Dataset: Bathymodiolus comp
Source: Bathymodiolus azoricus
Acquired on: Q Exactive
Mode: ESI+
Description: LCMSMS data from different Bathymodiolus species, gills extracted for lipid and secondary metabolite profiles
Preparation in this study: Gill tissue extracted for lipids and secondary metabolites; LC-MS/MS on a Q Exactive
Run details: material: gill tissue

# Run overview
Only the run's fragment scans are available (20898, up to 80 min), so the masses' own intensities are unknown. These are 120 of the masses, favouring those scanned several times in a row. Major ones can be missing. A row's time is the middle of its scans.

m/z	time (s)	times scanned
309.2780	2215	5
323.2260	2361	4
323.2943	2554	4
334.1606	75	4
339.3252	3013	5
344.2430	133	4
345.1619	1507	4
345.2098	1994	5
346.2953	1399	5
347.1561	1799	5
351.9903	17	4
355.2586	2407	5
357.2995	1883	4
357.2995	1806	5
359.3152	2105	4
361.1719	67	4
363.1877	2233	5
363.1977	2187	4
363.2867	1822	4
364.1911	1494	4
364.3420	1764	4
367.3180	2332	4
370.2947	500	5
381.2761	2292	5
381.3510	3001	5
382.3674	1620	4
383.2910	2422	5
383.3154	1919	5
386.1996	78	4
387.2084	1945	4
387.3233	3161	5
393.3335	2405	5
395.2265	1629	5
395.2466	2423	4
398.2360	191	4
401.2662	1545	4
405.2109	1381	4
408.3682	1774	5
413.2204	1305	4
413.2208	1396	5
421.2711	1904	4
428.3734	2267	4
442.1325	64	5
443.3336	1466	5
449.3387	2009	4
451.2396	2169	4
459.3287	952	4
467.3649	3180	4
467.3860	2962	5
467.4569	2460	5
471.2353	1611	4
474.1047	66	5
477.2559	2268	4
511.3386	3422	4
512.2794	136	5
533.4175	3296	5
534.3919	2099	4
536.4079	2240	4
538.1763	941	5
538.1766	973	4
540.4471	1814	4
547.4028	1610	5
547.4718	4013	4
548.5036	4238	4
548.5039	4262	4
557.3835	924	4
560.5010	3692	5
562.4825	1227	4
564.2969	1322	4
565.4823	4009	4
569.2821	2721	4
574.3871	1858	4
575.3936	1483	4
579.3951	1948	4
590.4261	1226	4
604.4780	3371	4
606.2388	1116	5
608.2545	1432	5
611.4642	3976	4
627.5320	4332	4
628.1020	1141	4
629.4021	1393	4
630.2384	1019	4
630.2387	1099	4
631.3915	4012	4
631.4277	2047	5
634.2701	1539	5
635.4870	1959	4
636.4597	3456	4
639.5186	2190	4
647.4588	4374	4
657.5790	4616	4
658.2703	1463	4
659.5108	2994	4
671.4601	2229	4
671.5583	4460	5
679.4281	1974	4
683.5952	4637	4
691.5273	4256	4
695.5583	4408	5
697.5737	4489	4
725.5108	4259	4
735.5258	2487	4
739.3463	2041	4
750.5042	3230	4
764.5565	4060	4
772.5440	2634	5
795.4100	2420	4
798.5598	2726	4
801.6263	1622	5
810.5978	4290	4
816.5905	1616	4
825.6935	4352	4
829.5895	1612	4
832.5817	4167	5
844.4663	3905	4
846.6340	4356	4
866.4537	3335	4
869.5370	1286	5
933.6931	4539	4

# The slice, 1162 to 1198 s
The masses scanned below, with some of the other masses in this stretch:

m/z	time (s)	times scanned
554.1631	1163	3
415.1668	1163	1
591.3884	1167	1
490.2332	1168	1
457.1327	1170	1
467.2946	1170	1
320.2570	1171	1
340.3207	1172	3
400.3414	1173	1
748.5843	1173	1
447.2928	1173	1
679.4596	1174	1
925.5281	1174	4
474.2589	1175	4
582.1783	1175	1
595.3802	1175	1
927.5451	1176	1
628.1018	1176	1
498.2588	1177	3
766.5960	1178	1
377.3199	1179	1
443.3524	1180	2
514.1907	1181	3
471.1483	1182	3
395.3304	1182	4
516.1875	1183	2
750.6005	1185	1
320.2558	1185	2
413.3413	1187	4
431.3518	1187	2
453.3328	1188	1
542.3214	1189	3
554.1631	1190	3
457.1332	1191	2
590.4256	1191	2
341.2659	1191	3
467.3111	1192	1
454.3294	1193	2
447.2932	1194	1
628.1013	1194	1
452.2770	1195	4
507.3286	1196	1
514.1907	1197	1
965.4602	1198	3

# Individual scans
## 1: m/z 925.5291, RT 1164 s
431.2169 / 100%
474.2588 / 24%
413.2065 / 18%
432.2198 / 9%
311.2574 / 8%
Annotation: The ion is C42H84N2NaO14P2+.
Peak assignments: 311.2574 C17H36NaO3+

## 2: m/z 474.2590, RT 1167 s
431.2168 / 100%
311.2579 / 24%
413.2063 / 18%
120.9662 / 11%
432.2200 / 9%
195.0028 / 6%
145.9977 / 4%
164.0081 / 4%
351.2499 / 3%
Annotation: The ion is C21H42NNaO7P+.
Peak assignments: 431.2168 C19H37NaO7P+ (loss of C2H5N); 413.2063 C19H35NaO6P+ (loss of C2H7NO); 311.2579 C19H35O3+ (loss of C2H7NNaO4P); 195.0028 C3H9NaO6P+

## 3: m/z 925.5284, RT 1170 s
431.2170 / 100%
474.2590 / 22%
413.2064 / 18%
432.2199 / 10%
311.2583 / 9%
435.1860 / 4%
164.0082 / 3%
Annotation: The ion is C42H84N2NaO14P2+.

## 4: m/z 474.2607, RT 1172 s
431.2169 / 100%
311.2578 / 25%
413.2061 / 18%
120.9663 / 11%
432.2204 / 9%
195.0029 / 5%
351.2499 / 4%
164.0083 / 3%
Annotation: The ion is C21H42NNaO7P+.
Peak assignments: 431.2169 C19H37NaO7P+ (loss of C2H5N); 413.2061 C19H35NaO6P+ (loss of C2H7NO); 195.0029 C3H9NaO6P+

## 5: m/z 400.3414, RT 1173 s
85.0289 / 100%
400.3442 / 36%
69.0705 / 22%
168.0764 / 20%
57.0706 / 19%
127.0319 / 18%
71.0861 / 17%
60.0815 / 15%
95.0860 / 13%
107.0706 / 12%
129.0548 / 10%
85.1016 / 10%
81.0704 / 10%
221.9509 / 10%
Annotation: Fragments are those of a acylcarnitine. Mass fits CAR 16:0, C23H45NO4, as [M+H]+.
Peak assignments: 400.3442 C23H46NO4+ precursor; 129.0548 C6H9O3+; 107.0706 C4H11O3+; 95.0860 C7H11+; 85.1016 C6H13+; 85.0289 C4H5O2+; 81.0704 C6H9+; 71.0861 C5H11+; 69.0705 C5H9+; 60.0815 C3H10N+; 57.0706 C4H9+

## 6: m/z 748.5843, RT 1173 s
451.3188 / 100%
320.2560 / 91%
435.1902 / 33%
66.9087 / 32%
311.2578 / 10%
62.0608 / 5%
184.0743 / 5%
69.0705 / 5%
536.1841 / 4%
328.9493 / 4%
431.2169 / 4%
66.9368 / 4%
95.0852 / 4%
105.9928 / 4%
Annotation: The ion is C41H83NO8P+.
Peak assignments: 451.3188 C23H48O6P+; 311.2578 C19H35O3+; 184.0743 C5H15NO4P+; 69.0705 C5H9+; 62.0608 C2H8NO+

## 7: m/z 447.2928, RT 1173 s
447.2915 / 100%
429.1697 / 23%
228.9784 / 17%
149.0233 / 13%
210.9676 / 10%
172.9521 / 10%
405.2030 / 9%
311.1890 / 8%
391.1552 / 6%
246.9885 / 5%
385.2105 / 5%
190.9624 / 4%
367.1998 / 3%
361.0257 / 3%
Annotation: Tentative composition C21H44NaO8+. Another ion of the same compound would help confirm this.

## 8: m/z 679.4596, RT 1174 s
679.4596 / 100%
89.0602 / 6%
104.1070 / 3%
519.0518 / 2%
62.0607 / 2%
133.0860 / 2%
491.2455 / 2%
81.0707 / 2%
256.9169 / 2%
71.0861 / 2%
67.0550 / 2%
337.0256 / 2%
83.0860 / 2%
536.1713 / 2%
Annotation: The ion is C33H68NaO12+. Another ion of the same compound would help confirm this.

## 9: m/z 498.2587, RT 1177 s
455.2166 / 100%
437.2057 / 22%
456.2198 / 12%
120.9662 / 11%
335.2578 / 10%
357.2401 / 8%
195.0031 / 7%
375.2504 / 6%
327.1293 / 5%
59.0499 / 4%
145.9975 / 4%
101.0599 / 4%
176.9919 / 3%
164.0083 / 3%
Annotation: Probably LPE 18:3, C23H42NO7P, as [M+Na]+.
Peak assignments: 455.2166 C21H37NaO7P+ (loss of C2H5N); 437.2057 C21H35NaO6P+ (loss of C2H7NO); 375.2504 C21H36NaO4+ (loss of C2H6NO3P); 357.2401 C21H34NaO3+ (loss of C2H8NO4P); 195.0031 C3H9NaO6P+; 59.0499 C3H7O+

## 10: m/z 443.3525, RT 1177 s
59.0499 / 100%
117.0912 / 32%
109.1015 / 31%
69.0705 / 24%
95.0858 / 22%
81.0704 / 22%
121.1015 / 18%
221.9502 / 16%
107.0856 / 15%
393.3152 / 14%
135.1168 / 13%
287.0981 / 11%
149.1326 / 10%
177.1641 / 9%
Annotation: The ion is C29H47O3+.
Peak assignments: 393.3152 C28H41O+; 177.1641 C13H21+; 149.1326 C11H17+; 135.1168 C10H15+; 121.1015 C9H13+; 117.0912 C6H13O2+; 109.1015 C8H13+; 107.0856 C8H11+; 95.0858 C7H11+; 81.0704 C6H9+; 69.0705 C5H9+; 59.0499 C3H7O+

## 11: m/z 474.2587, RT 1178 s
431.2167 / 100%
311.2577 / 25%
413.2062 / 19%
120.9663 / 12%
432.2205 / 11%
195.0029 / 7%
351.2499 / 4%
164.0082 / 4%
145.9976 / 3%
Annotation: The ion is C21H42NNaO7P+.
Peak assignments: 431.2167 C19H37NaO7P+ (loss of C2H5N); 413.2062 C19H35NaO6P+ (loss of C2H7NO); 195.0029 C3H9NaO6P+

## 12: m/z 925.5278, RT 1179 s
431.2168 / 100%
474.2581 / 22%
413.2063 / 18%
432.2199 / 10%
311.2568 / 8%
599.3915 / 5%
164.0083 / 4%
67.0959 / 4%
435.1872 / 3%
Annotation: The ion is C42H84N2NaO14P2+.
Peak assignments: 311.2568 C17H36NaO3+

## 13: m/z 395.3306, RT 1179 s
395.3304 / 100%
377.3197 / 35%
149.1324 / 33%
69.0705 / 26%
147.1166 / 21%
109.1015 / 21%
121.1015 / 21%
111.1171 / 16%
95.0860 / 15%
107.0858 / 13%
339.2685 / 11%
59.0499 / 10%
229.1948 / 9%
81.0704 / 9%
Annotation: The ion is C28H43O+. Class: Steroids and steroid derivatives.
Peak assignments: 395.3304 C28H43O+ precursor; 377.3197 C28H41+ (loss of H2O); 339.2685 C24H35O+ (loss of C4H8); 229.1948 C17H25+ (loss of C11H18O); 149.1324 C11H17+; 147.1166 C11H15+; 121.1015 C9H13+; 111.1171 C8H15+; 109.1015 C8H13+; 107.0858 C8H11+; 95.0860 C7H11+; 81.0704 C6H9+; 69.0705 C5H9+; 59.0499 C3H7O+

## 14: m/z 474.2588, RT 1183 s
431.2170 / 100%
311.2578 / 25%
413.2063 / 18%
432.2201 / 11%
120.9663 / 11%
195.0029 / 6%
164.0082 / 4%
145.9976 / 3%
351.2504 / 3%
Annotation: The ion is C21H42NNaO7P+.
Peak assignments: 431.2170 C19H37NaO7P+ (loss of C2H5N); 413.2063 C19H35NaO6P+ (loss of C2H7NO); 195.0029 C3H9NaO6P+; 164.0082 C2H8NNaO4P+

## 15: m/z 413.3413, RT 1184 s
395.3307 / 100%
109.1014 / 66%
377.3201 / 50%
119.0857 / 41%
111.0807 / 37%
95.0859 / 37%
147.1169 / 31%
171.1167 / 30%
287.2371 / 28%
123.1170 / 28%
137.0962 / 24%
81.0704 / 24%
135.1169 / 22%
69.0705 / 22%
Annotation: C28H45O2+; most likely C28H44O2 as [M+H]+. No structure assigned.
Peak assignments: 395.3307 C28H43O+ (loss of H2O); 377.3201 C28H41+ (loss of 2 H2O); 287.2371 C20H31O+ (loss of C8H14O); 171.1167 C13H15+; 147.1169 C11H15+; 137.0962 C9H13O+; 135.1169 C10H15+; 123.1170 C9H15+; 119.0857 C9H11+; 111.0807 C7H11O+; 109.1014 C8H13+; 95.0859 C7H11+; 81.0704 C6H9+; 69.0705 C5H9+

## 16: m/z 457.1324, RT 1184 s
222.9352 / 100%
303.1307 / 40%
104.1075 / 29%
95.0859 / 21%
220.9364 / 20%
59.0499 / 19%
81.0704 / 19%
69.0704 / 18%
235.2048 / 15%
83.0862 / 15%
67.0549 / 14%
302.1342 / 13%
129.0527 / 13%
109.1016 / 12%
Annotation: By mass alone: 109.1016 C8H13+, 104.1075 C5H14NO+, 95.0859 C7H11+, 83.0862 C6H11+, 81.0704 C6H9+, 69.0704 C5H9+, 67.0549 C5H7+, 59.0499 C3H7O+. Often a marker: 104.1075 (choline); isomers are possible. No formula scored well. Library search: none.

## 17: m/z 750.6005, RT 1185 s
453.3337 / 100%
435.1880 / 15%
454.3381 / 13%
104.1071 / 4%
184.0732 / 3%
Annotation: Ranked ion formulas (unconfirmed): C41H85NO8P+, score 0.84. Top candidate: [M+H]+ of C41H84NO8P. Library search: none.

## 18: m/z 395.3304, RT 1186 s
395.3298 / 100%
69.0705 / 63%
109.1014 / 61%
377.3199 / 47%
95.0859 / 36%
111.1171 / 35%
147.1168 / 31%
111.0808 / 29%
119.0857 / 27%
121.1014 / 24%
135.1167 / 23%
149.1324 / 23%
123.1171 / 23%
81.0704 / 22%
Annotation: The ion is C28H43O+.
Peak assignments: 395.3298 C28H43O+ precursor; 377.3199 C28H41+ (loss of H2O); 149.1324 C11H17+; 147.1168 C11H15+; 135.1167 C10H15+; 123.1171 C9H15+; 121.1014 C9H13+; 119.0857 C9H11+; 111.1171 C8H15+; 111.0808 C7H11O+; 109.1014 C8H13+; 95.0859 C7H11+; 81.0704 C6H9+; 69.0705 C5H9+

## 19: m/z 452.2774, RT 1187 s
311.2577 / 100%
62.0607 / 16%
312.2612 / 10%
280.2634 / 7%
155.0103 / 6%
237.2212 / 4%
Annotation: Lipid: LPE 16:1 (C21H42NO7P, [M+H]+).
Peak assignments: 311.2577 C19H35O3+ (loss of C2H8NO4P); 280.2634 C18H34NO+ (loss of C3H9O6P); 155.0103 C3H8O5P+; 62.0607 C2H8NO+

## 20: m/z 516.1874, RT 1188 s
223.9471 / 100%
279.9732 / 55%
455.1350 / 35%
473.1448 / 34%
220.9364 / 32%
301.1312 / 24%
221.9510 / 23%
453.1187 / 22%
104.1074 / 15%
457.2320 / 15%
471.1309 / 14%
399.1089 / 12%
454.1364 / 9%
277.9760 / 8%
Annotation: Likely calcium adduct ion: CaC17H37N4O9Cl+.

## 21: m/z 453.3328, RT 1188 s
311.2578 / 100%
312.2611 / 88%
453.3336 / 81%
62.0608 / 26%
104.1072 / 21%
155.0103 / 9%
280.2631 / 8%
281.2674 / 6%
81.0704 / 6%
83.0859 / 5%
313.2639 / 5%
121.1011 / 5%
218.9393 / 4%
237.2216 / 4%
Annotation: By mass alone: 104.1072 C5H14NO+, 83.0859 C6H11+, 81.0704 C6H9+, 62.0608 C2H8NO+. Often a marker: 104.1072 (choline); isomers are possible. No formula scored well. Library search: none.

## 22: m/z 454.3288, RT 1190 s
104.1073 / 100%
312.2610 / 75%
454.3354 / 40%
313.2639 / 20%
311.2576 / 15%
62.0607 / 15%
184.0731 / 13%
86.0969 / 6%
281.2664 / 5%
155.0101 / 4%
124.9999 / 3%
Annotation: Tentatively the lipid LPC O-14:0 (C22H48NO6P, [M+H]+).
Peak assignments: 454.3354 C22H49NO6P+ precursor; 311.2576 C19H35O3+; 184.0731 C5H15NO4P+; 155.0101 C3H8O5P+; 104.1073 C5H14NO+; 86.0969 C5H12N+; 62.0607 C2H8NO+

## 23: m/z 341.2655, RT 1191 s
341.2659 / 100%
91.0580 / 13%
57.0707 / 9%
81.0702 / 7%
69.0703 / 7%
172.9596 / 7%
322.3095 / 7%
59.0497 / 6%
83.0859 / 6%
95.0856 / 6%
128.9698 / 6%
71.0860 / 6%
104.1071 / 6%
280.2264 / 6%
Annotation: Tentative composition C18H38NaO4+.

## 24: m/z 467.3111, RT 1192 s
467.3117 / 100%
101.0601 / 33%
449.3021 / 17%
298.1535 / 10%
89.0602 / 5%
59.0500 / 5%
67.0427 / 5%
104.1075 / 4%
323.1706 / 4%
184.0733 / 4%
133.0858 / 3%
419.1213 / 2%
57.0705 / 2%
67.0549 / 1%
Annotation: Neutral losses: H2O to 449.3021. Ranked ion formulas (unconfirmed): C25H43N2O6+, score 0.86. Top candidate: [M+H]+ of C25H42N2O6. If C25H43N2O6+: fragments: 449.3021 C25H41N2O5+, 104.1075 C5H14NO+, 101.0601 C5H9O2+, 59.0500 C3H7O+, 57.0705 C4H9+. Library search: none.

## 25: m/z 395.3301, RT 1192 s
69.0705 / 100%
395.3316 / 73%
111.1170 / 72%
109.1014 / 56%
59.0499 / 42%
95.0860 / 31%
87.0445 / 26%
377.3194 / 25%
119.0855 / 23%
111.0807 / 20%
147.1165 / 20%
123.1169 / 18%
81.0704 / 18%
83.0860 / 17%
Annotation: Tentative composition C28H43O+.
Peak assignments: 395.3316 C28H43O+ precursor; 147.1165 C11H15+; 123.1169 C9H15+; 119.0855 C9H11+; 111.1170 C8H15+; 111.0807 C7H11O+; 109.1014 C8H13+; 95.0860 C7H11+; 83.0860 C6H11+; 81.0704 C6H9+; 69.0705 C5H9+; 59.0499 C3H7O+

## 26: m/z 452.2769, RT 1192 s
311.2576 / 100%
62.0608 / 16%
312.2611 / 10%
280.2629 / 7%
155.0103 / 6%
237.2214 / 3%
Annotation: Fragments are those of a lysophosphatidylethanolamine. Mass fits LPE 16:1, C21H42NO7P, as [M+H]+.
Peak assignments: 311.2576 C19H35O3+ (loss of C2H8NO4P); 155.0103 C3H8O5P+; 62.0608 C2H8NO+

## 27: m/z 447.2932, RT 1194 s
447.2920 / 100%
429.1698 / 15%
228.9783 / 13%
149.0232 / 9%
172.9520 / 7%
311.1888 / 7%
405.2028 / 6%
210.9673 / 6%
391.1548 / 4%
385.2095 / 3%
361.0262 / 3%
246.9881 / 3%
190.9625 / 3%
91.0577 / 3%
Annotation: Tentative composition C21H44NaO8+. Another ion of the same compound would help confirm this.

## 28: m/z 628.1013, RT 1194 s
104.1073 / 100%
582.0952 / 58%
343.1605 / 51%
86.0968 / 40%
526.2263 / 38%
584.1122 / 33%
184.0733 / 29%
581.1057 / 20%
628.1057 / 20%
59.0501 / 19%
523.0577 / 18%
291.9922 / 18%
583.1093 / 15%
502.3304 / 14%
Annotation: Neutral losses: CO2 to 584.1122. By mass alone: 104.1073 C5H14NO+, 86.0968 C5H12N+. Often a marker: 104.1073 (choline); isomers are possible. No formula scored well. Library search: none.

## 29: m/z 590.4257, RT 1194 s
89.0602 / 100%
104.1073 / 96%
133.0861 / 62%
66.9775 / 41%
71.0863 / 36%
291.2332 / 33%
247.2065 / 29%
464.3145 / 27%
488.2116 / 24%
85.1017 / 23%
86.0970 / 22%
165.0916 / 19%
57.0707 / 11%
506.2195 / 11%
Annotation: The ion is C31H60NO9+.
Peak assignments: 291.2332 C19H31O2+; 247.2065 C17H27O+; 165.0916 C10H13O2+; 85.1017 C6H13+; 71.0863 C5H11+; 57.0707 C4H9+

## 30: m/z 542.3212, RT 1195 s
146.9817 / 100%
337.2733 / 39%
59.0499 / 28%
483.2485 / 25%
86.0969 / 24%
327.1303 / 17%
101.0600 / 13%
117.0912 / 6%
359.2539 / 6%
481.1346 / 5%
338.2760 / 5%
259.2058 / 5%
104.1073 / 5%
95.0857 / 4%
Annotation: C26H50NNaO7P+; most likely C26H50NO7P as [M+Na]+. No structure assigned.
Peak assignments: 483.2485 C23H41NaO7P+ (loss of C3H9N); 259.2058 C18H27O+; 146.9817 C2H5NaO4P+; 117.0912 C6H13O2+; 104.1073 C5H14NO+; 101.0600 C5H9O2+; 95.0857 C7H11+; 86.0969 C5H12N+; 59.0499 C3H7O+

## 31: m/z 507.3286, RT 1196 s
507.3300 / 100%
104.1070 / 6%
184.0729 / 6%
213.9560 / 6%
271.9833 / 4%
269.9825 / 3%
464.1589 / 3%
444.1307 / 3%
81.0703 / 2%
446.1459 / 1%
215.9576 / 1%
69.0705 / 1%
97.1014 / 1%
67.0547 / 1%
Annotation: By mass alone: 104.1070 C5H14NO+, 97.1014 C7H13+, 81.0703 C6H9+, 69.0705 C5H9+, 67.0547 C5H7+. Often a marker: 104.1070 (choline); isomers are possible. No formula scored well. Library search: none.

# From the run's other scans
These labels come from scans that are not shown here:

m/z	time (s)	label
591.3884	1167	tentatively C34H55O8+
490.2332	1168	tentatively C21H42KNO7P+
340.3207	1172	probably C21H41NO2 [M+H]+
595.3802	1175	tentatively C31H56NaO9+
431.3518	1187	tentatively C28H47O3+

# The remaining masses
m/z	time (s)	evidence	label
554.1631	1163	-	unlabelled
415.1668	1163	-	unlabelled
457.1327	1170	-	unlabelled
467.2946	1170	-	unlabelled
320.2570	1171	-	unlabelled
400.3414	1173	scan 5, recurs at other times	CAR 16:0, C23H45NO4 [M+H]+ (perhaps background, or a peak's tail)
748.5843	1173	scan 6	C41H83NO8P+
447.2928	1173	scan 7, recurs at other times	tentatively C21H44NaO8+ (perhaps background, or a peak's tail)
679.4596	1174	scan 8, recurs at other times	probably C33H68NaO12+ (perhaps background, or a peak's tail)
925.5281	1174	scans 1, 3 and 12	C42H84N2NaO14P2+
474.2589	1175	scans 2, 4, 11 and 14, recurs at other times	C21H42NNaO7P+ (perhaps background, or a peak's tail)
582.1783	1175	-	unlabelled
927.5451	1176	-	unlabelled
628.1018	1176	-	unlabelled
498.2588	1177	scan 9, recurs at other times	likely LPE 18:3, C23H42NO7P [M+Na]+ (perhaps background, or a peak's tail)
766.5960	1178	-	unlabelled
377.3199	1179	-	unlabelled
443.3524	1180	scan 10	C29H47O3+
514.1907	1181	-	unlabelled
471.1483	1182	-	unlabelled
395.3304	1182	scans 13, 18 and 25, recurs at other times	C28H43O+ (perhaps background, or a peak's tail)
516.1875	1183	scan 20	probably a calcium adduct ion
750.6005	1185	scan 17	unlabelled
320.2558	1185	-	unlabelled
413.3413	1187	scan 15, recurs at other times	probably C28H44O2 [M+H]+ (perhaps background, or a peak's tail)
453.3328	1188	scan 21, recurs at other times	unlabelled (perhaps background, or a peak's tail)
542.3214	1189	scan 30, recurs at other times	probably C26H50NO7P [M+Na]+ (perhaps background, or a peak's tail)
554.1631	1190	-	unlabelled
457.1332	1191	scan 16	unlabelled
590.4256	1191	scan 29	C31H60NO9+
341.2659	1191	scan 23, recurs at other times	tentatively C18H38NaO4+ (perhaps background, or a peak's tail)
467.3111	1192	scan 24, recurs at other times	unlabelled (perhaps background, or a peak's tail)
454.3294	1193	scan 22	tentatively LPC O-14:0, C22H48NO6P [M+H]+
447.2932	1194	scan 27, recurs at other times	tentatively C21H44NaO8+ (perhaps background, or a peak's tail)
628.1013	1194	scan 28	unlabelled
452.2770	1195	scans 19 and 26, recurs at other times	LPE 16:1, C21H42NO7P [M+H]+ (perhaps background, or a peak's tail)
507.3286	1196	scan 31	unlabelled
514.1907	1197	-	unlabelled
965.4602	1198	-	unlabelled